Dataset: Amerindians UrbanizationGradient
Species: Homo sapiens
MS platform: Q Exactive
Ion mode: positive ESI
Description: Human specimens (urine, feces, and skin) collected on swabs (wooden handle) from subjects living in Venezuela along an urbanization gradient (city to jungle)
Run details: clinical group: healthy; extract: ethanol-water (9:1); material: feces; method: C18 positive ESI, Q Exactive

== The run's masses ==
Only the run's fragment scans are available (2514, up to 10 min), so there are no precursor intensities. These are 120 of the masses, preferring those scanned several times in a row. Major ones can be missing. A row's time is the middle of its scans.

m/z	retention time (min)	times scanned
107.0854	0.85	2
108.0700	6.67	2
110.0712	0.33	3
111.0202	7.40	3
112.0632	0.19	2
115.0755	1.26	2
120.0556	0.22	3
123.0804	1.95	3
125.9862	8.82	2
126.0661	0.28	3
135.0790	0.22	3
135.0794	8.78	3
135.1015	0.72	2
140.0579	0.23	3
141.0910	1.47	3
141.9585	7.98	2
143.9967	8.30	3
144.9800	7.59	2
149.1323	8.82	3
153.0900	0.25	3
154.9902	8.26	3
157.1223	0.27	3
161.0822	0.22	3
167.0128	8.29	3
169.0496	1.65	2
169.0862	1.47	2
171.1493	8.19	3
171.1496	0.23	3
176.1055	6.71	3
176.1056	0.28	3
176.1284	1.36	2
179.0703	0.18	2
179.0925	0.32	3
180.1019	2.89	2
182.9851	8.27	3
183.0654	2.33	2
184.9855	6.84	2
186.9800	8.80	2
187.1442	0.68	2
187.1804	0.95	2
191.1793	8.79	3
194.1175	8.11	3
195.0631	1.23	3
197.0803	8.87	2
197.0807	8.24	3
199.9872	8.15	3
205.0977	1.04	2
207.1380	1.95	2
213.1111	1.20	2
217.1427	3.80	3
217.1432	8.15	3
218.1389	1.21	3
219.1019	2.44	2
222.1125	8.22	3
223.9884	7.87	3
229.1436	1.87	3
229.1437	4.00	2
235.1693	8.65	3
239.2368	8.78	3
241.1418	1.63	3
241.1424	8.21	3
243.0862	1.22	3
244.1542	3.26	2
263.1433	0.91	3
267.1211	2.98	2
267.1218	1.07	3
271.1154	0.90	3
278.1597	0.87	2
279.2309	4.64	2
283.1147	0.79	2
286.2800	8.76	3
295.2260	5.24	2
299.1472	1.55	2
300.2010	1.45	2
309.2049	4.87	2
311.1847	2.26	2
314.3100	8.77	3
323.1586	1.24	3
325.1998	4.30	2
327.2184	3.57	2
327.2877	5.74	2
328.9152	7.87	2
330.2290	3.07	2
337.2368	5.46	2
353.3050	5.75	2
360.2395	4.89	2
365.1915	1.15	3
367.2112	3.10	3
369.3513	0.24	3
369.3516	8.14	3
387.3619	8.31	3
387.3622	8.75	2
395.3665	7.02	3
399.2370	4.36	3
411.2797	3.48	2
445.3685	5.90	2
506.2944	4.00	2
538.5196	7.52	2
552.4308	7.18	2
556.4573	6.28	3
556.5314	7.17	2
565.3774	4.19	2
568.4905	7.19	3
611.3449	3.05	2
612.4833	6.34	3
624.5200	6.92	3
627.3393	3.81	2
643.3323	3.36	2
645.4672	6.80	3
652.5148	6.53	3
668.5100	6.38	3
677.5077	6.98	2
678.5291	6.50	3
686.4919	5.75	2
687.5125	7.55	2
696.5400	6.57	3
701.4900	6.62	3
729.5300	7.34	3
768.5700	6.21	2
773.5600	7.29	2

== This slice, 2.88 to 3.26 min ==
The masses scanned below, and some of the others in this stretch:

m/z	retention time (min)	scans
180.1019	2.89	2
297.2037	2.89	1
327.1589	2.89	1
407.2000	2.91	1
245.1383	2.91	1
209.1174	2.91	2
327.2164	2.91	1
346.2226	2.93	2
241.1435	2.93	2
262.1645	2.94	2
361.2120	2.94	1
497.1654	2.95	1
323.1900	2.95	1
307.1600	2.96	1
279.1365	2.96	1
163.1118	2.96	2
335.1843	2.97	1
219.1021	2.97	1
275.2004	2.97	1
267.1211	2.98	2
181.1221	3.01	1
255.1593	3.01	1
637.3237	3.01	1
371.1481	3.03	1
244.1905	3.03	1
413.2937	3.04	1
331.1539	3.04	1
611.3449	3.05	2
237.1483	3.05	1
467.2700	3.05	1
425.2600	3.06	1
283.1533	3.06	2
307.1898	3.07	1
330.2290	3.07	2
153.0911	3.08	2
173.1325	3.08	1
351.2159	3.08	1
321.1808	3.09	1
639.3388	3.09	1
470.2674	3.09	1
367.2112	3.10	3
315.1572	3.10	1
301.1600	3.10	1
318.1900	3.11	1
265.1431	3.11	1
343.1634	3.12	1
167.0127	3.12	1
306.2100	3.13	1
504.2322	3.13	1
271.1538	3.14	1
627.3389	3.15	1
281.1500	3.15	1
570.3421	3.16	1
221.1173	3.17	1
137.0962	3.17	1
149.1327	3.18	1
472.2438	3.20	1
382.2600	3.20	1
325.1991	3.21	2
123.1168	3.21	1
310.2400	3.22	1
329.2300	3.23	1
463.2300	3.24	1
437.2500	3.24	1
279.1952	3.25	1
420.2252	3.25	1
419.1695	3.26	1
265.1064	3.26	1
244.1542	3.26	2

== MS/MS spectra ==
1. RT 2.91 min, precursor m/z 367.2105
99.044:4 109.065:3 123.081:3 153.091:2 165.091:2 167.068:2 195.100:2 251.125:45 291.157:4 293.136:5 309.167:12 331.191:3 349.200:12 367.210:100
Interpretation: Likely magnesium adduct ion: MgC16H36O5Cl+.

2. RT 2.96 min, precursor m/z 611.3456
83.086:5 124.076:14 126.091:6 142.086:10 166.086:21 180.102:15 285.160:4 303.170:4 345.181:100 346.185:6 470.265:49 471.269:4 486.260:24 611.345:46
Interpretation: Likely formula C33H46N4O7 ([M+H]+, ion C33H47N4O7+). Class: Tetrapyrroles and derivatives.
Candidates for C33H46N4O7 [M+H]+, with the chance of each: 0.09 CCC1C(C=C2NC(Cc3[nH]c(CC4NC(=O)C(C(C)O)=C4C)c(C)c3CCC(=O)O)=C(CCC(=O)O)C2C)NC(=O)C1C | 0.07 CCC1C(CC2=NC(Cc3[nH]c(CC4NC(=O)C(CCO)=C4C)c(C)c3CCC(=O)O)C(CCC(=O)O)=C2C)NC(=O)C1C (in silico) | 0.04 CCC1=C(C)C(Cc2[nH]c(Cc3[nH]c(CC4NC(=O)C(C)C4CCO)c(C)c3CCC(=O)O)c(CCC(=O)O)c2C)NC1=O (in silico) | 0.80 not listed
Peak formulas, by exact mass: 611.345: C33H47N4O7+ (precursor) | 486.260: C26H36N3O6+ | 470.265: C26H36N3O5+ | 345.181: C19H25N2O4+ | 180.102: C10H14NO2+ | 166.086: C9H12NO2+ | 142.086: C7H12NO2+ | 126.091: C7H12NO+ | 124.076: C7H10NO+ | 83.086: C6H11+

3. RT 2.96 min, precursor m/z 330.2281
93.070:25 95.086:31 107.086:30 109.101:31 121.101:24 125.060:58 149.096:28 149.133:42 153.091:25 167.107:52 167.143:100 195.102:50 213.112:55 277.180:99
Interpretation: Likely formula C17H28O5 ([M+NH4]+, ion C17H32NO5+).
Peak formulas, by exact mass: 277.180: C17H25O3+ (2 H2O + NH3 lost) | 213.112: C11H17O4+ | 167.143: C11H19O+ | 167.107: C10H15O2+ | 153.091: C9H13O2+ | 149.133: C11H17+ | 149.096: C10H13O+ | 125.060: C7H9O2+ | 109.101: C8H13+ | 107.086: C8H11+ | 95.086: C7H11+ | 93.070: C7H9+

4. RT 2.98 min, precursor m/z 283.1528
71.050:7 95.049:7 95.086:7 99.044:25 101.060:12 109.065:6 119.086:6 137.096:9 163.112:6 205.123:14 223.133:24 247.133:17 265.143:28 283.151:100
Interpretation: Neutral losses: H2O to 265.143, 2 H2O to 247.133, C2H4O2 to 223.133, C6H10O4 to 137.096. Low-mass fragments fit 163.112 C11H15O+, 137.096 C9H13O+, 119.086 C9H11+, 109.065 C7H9O+, 101.060 C5H9O2+, 99.044 C5H7O2+, 95.086 C7H11+, 95.049 C6H7O+, 71.050 C4H7O+.

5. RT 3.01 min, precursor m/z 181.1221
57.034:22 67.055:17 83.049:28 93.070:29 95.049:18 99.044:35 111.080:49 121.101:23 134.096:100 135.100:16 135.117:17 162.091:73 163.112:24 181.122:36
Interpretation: Composition C11H17O2+; not identified further.
Peak formulas, by exact mass: 181.122: C11H17O2+ (precursor) | 163.112: C11H15O+ (H2O lost) | 135.117: C10H15+ (CH2O2 lost) | 111.080: C7H11O+ (C4H6O lost) | 99.044: C5H7O2+ (C6H10 lost) | 95.049: C6H7O+ (C5H10O lost) | 93.070: C7H9+ (C4H8O2 lost) | 83.049: C5H7O+ (C6H10O lost) | 67.055: C5H7+ | 57.034: C3H5O+

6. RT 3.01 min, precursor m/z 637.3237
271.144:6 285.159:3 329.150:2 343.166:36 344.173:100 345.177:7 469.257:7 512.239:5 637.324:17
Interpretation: Best ion formula, uncertain: C34H45N4O8+. Another ion of the same compound would help confirm this.
Peak formulas, by exact mass: 637.324: C34H45N4O8+ (precursor) | 512.239: C27H34N3O7+ | 344.173: C19H24N2O4+• | 343.166: C19H23N2O4+ | 271.144: C16H19N2O2+

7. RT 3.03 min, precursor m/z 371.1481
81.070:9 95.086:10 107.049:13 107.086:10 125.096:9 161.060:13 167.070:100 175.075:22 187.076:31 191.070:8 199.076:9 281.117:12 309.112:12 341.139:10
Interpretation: Likely calcium adduct ion: CaC13H28N2O6Na+.

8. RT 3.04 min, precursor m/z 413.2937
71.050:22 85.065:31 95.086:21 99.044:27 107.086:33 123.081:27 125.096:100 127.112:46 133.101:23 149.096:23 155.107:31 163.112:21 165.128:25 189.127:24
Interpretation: Low-mass fragments fit 165.128 C11H17O+, 163.112 C11H15O+, 155.107 C9H15O2+, 149.096 C10H13O+, 127.112 C8H15O+, 107.086 C8H11+, 99.044 C5H7O2+, 95.086 C7H11+, 85.065 C5H9O+, 71.050 C4H7O+.

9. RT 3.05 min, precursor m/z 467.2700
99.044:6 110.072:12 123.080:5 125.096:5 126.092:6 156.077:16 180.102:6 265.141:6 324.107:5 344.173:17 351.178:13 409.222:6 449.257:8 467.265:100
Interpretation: Low-mass fragments fit 126.092 C7H12NO+, 99.044 C5H7O2+.

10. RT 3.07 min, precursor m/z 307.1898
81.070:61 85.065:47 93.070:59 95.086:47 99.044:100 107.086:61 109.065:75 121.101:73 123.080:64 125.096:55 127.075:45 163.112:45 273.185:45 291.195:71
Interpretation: Best ion formula, uncertain: C18H27O4+. This scan alone may not settle the call.
Peak formulas, by exact mass: 163.112: C11H15O+ | 127.075: C7H11O2+ | 109.065: C7H9O+ | 107.086: C8H11+ | 99.044: C5H7O2+ | 95.086: C7H11+ | 93.070: C7H9+ | 85.065: C5H9O+ | 81.070: C6H9+

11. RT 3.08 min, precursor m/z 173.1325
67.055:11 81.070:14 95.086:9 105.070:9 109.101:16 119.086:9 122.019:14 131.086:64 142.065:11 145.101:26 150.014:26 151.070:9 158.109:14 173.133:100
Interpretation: Composition C13H17+; not identified further.
Peak formulas, by exact mass: 173.133: C13H17+ (precursor) | 158.109: C12H14+• | 145.101: C11H13+ (C2H4 lost) | 131.086: C10H11+ (C3H6 lost) | 119.086: C9H11+ (C4H6 lost) | 109.101: C8H13+ (C5H4 lost) | 105.070: C8H9+ (C5H8 lost) | 95.086: C7H11+ (C6H6 lost) | 81.070: C6H9+ (C7H8 lost) | 67.055: C5H7+

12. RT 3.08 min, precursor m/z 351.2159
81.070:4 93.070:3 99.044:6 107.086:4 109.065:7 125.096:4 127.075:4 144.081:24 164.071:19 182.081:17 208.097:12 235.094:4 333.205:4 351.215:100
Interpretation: Composition C20H31O5+; not identified further. This scan alone may not settle the call.

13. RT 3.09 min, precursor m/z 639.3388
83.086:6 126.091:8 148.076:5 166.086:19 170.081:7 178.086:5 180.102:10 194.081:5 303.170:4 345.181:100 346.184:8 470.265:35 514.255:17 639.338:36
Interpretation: Likely formula C34H46N4O8 ([M+H]+, ion C34H47N4O8+). Class: Tetrapyrroles and derivatives.
Peak formulas, by exact mass: 639.338: C34H47N4O8+ (precursor) | 514.255: C27H36N3O7+ | 470.265: C26H36N3O5+ | 345.181: C19H25N2O4+ | 194.081: C10H12NO3+ | 180.102: C10H14NO2+ | 178.086: C10H12NO2+ | 170.081: C8H12NO3+ | 166.086: C9H12NO2+ | 148.076: C9H10NO+ | 126.091: C7H12NO+ | 83.086: C6H11+

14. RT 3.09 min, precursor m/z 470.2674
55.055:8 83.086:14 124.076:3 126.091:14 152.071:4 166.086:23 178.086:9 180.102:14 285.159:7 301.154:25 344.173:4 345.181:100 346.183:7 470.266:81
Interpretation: Low-mass fragments fit 126.091 C7H12NO+, 83.086 C6H11+, 55.055 C4H7+.

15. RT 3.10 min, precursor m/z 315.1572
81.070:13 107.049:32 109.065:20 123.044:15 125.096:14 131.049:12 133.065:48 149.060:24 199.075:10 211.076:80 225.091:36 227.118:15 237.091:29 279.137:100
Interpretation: Tentatively Oc1ccc2cc1Oc1ccc(cc1)CCC(O)CC(O)CC2 or a related isomer (C19H22O4, [M+H]+).
Candidates for C19H22O4 [M+H]+, with the chance of each: 0.19 Oc1ccc2cc1Oc1ccc(cc1)CCC(O)CC(O)CC2 | 0.03 Oc1ccc2cc1Oc1ccc(cc1)C(O)CC(O)CCCC2 | 0.78 not listed
Peak formulas, by exact mass: 279.137: C19H19O2+ (2 H2O lost) | 237.091: C16H13O2+ | 225.091: C15H13O2+ (C4H10O2 lost) | 211.076: C14H11O2+ | 199.075: C13H11O2+ | 149.060: C9H9O2+ | 133.065: C9H9O+ | 131.049: C9H7O+ | 123.044: C7H7O2+ | 109.065: C7H9O+ | 107.049: C7H7O+ | 81.070: C6H9+

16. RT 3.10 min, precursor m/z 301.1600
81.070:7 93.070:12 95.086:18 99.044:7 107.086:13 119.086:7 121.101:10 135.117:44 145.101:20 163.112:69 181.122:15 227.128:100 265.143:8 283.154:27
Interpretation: Low-mass fragments fit 163.112 C11H15O+, 135.117 C10H15+, 119.086 C9H11+, 107.086 C8H11+, 99.044 C5H7O2+, 95.086 C7H11+, 93.070 C7H9+, 81.070 C6H9+.

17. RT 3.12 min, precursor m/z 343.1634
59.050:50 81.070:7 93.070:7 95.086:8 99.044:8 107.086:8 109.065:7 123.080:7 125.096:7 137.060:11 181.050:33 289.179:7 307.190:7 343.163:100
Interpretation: Likely formula C17H24N2O4 ([M+Na]+, ion C17H24N2NaO4+). Another ion of the same compound would help confirm this.
Peak formulas, by exact mass: 343.163: C17H24N2NaO4+ (precursor) | 181.050: C9H9O4+ | 137.060: C8H9O2+ | 109.065: C7H9O+ | 107.086: C8H11+ | 99.044: C5H7O2+ | 95.086: C7H11+ | 93.070: C7H9+ | 81.070: C6H9+ | 59.050: C3H7O+

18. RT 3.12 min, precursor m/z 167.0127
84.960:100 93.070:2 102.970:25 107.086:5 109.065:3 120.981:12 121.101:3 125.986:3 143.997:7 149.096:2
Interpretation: Reads as inorganic or metal-containing ion.

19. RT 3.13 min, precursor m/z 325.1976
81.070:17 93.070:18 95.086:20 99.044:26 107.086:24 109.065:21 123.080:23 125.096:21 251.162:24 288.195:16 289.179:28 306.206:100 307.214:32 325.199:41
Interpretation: Low-mass fragments fit 109.065 C7H9O+, 107.086 C8H11+, 99.044 C5H7O2+, 95.086 C7H11+, 93.070 C7H9+, 81.070 C6H9+.

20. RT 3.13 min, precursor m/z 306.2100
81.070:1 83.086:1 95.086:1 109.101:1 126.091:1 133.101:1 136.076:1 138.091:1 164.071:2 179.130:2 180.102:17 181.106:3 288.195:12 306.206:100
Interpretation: Low-mass fragments fit 95.086 C7H11+, 83.086 C6H11+, 81.070 C6H9+.

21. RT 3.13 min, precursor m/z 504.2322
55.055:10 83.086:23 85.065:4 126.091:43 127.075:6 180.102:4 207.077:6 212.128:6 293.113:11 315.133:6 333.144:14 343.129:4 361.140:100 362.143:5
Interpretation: Low-mass fragments fit 127.075 C7H11O2+, 126.091 C7H12NO+, 83.086 C6H11+, 55.055 C4H7+.

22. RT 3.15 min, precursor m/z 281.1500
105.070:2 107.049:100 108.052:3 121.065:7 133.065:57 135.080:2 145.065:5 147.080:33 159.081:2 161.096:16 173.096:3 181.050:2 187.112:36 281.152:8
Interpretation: Low-mass fragments fit 121.065 C8H9O+, 107.049 C7H7O+.

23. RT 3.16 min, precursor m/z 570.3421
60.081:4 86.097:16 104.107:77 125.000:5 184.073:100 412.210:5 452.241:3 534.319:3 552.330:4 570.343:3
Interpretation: Tentatively the lipid LPC 18:1;O3 (C26H52NO10P, [M+H]+).
Peak formulas, by exact mass: 570.343: C26H53NO10P+ (precursor) | 552.330: C26H51NO9P+ (H2O lost) | 412.210: C17H35NO8P+ | 184.073: C5H15NO4P+ | 125.000: C2H6O4P+ | 104.107: C5H14NO+ | 86.097: C5H12N+ | 60.081: C3H10N+

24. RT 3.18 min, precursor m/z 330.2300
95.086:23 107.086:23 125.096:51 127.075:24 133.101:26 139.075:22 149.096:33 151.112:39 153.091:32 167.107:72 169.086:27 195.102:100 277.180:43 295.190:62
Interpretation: Low-mass fragments fit 151.112 C10H15O+, 127.075 C7H11O2+, 107.086 C8H11+, 95.086 C7H11+.

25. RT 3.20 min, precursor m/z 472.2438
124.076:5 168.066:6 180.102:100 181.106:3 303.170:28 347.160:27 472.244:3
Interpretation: Likely formula C25H33N3O6 ([M+H]+, ion C25H34N3O6+). This scan alone may not settle the call.
Peak formulas, by exact mass: 472.244: C25H34N3O6+ (precursor) | 347.160: C18H23N2O5+ | 303.170: C17H23N2O3+ | 180.102: C10H14NO2+ | 168.066: C8H10NO3+ | 124.076: C7H10NO+

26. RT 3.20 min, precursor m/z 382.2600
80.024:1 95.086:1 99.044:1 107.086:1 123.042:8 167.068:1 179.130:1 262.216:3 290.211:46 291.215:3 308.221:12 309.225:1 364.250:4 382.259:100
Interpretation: Likely formula C21H35NO5 ([M+H]+, ion C21H36NO5+).
Peak formulas, by exact mass: 382.259: C21H36NO5+ (precursor) | 364.250: C21H34NO4+ (H2O lost) | 308.221: C18H30NO3+ (C3H6O2 lost) | 290.211: C18H28NO2+ (C3H8O3 lost) | 262.216: C17H28NO+

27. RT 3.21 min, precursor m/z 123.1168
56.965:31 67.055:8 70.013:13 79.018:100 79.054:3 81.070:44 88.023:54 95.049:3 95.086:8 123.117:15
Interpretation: Best ion formula, uncertain: C9H15+. Some main peaks are unassigned, so the spectrum may be mixed.

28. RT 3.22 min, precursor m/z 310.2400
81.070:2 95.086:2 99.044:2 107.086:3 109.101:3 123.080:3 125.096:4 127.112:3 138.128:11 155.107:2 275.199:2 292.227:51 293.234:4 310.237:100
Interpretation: Likely formula C18H31NO3 ([M+H]+, ion C18H32NO3+).
Peak formulas, by exact mass: 310.237: C18H32NO3+ (precursor) | 292.227: C18H30NO2+ (H2O lost) | 275.199: C18H27O2+ (H2O + NH3 lost) | 155.107: C9H15O2+ | 138.128: C9H16N+ | 127.112: C8H15O+ | 109.101: C8H13+ | 107.086: C8H11+ | 99.044: C5H7O2+ | 95.086: C7H11+ | 81.070: C6H9+

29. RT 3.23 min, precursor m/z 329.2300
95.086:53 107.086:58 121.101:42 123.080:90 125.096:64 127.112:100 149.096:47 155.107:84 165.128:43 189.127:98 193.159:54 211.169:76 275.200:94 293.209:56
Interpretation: Likely formula C18H32O5 ([M+H]+, ion C18H33O5+).
Peak formulas, by exact mass: 275.200: C18H27O2+ (3 H2O lost) | 211.169: C13H23O2+ | 193.159: C13H21O+ | 165.128: C11H17O+ | 155.107: C9H15O2+ | 149.096: C10H13O+ | 127.112: C8H15O+ | 107.086: C8H11+ | 95.086: C7H11+

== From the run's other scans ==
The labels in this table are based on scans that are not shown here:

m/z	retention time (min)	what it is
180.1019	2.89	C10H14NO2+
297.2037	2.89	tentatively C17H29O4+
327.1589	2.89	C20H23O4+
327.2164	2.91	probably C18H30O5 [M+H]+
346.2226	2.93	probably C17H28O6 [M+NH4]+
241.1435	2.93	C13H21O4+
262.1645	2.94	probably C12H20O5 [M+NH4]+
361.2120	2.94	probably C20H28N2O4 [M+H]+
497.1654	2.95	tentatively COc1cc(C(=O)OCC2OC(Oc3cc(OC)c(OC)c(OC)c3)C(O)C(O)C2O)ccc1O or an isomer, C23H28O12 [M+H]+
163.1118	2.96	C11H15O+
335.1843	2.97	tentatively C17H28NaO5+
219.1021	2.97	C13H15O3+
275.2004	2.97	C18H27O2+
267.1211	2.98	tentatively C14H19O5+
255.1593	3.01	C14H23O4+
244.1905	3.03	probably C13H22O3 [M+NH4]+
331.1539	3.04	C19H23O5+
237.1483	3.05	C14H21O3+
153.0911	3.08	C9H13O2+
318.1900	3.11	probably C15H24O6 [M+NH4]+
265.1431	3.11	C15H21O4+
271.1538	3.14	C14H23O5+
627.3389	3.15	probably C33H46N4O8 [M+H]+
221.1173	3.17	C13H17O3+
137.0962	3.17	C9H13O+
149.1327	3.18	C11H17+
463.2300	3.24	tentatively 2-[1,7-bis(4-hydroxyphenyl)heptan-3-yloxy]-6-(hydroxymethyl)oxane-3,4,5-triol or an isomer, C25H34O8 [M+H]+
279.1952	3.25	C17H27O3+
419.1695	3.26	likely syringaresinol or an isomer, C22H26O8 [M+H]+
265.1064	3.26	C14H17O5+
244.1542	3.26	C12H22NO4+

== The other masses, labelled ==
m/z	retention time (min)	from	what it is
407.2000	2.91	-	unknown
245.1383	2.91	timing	probably [M+H]+ of the molecule that gives 262.1645 (C12H20O5)
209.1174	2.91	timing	probably [M+H-2H2O]+ of the molecule that gives 262.1645 (C12H20O5)
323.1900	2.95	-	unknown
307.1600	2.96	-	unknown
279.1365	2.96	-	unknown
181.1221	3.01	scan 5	C11H17O2+
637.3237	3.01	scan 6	tentatively C34H45N4O8+
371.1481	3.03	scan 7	probably a calcium adduct ion
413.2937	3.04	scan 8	unknown
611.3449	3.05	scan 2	probably C33H46N4O7 [M+H]+
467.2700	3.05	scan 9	unknown
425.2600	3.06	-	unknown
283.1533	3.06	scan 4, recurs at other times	unknown (perhaps background, or a peak's tail)
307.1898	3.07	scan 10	tentatively C18H27O4+
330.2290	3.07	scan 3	probably C17H28O5 [M+NH4]+
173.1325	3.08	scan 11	C13H17+
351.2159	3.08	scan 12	probably C20H31O5+
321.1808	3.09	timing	probably [M+H]+ of the molecule that gives 343.1634 (C17H24N2O4)
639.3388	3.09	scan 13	probably C34H46N4O8 [M+H]+
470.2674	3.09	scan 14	unknown
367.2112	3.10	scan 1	probably a magnesium adduct ion
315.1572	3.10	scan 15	tentatively Oc1ccc2cc1Oc1ccc(cc1)CCC(O)CC(O)CC2 or an isomer, C19H22O4 [M+H]+
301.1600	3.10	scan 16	unknown
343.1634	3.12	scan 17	probably C17H24N2O4 [M+Na]+
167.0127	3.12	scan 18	probably an inorganic or metal-containing ion
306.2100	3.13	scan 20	unknown
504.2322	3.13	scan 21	unknown
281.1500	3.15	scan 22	unknown
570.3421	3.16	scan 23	tentatively LPC 18:1;O3, C26H52NO10P [M+H]+
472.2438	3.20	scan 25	probably C25H33N3O6 [M+H]+
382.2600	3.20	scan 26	probably C21H35NO5 [M+H]+
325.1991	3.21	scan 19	unknown
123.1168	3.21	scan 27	tentatively C9H15+ (the spectrum may be mixed)
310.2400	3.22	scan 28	probably C18H31NO3 [M+H]+
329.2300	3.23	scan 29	probably C18H32O5 [M+H]+
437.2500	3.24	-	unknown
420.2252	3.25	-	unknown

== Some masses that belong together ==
- At 2.94 min, 3 masses probably come from one molecule, C12H20O5: 262.1645 [M+NH4]+, 245.1383 [M+H]+ and 209.1174 [M+H-2H2O]+.
- At 3.12 min, 2 masses probably come from one molecule, C17H24N2O4: 343.1634 [M+Na]+ and 321.1808 [M+H]+.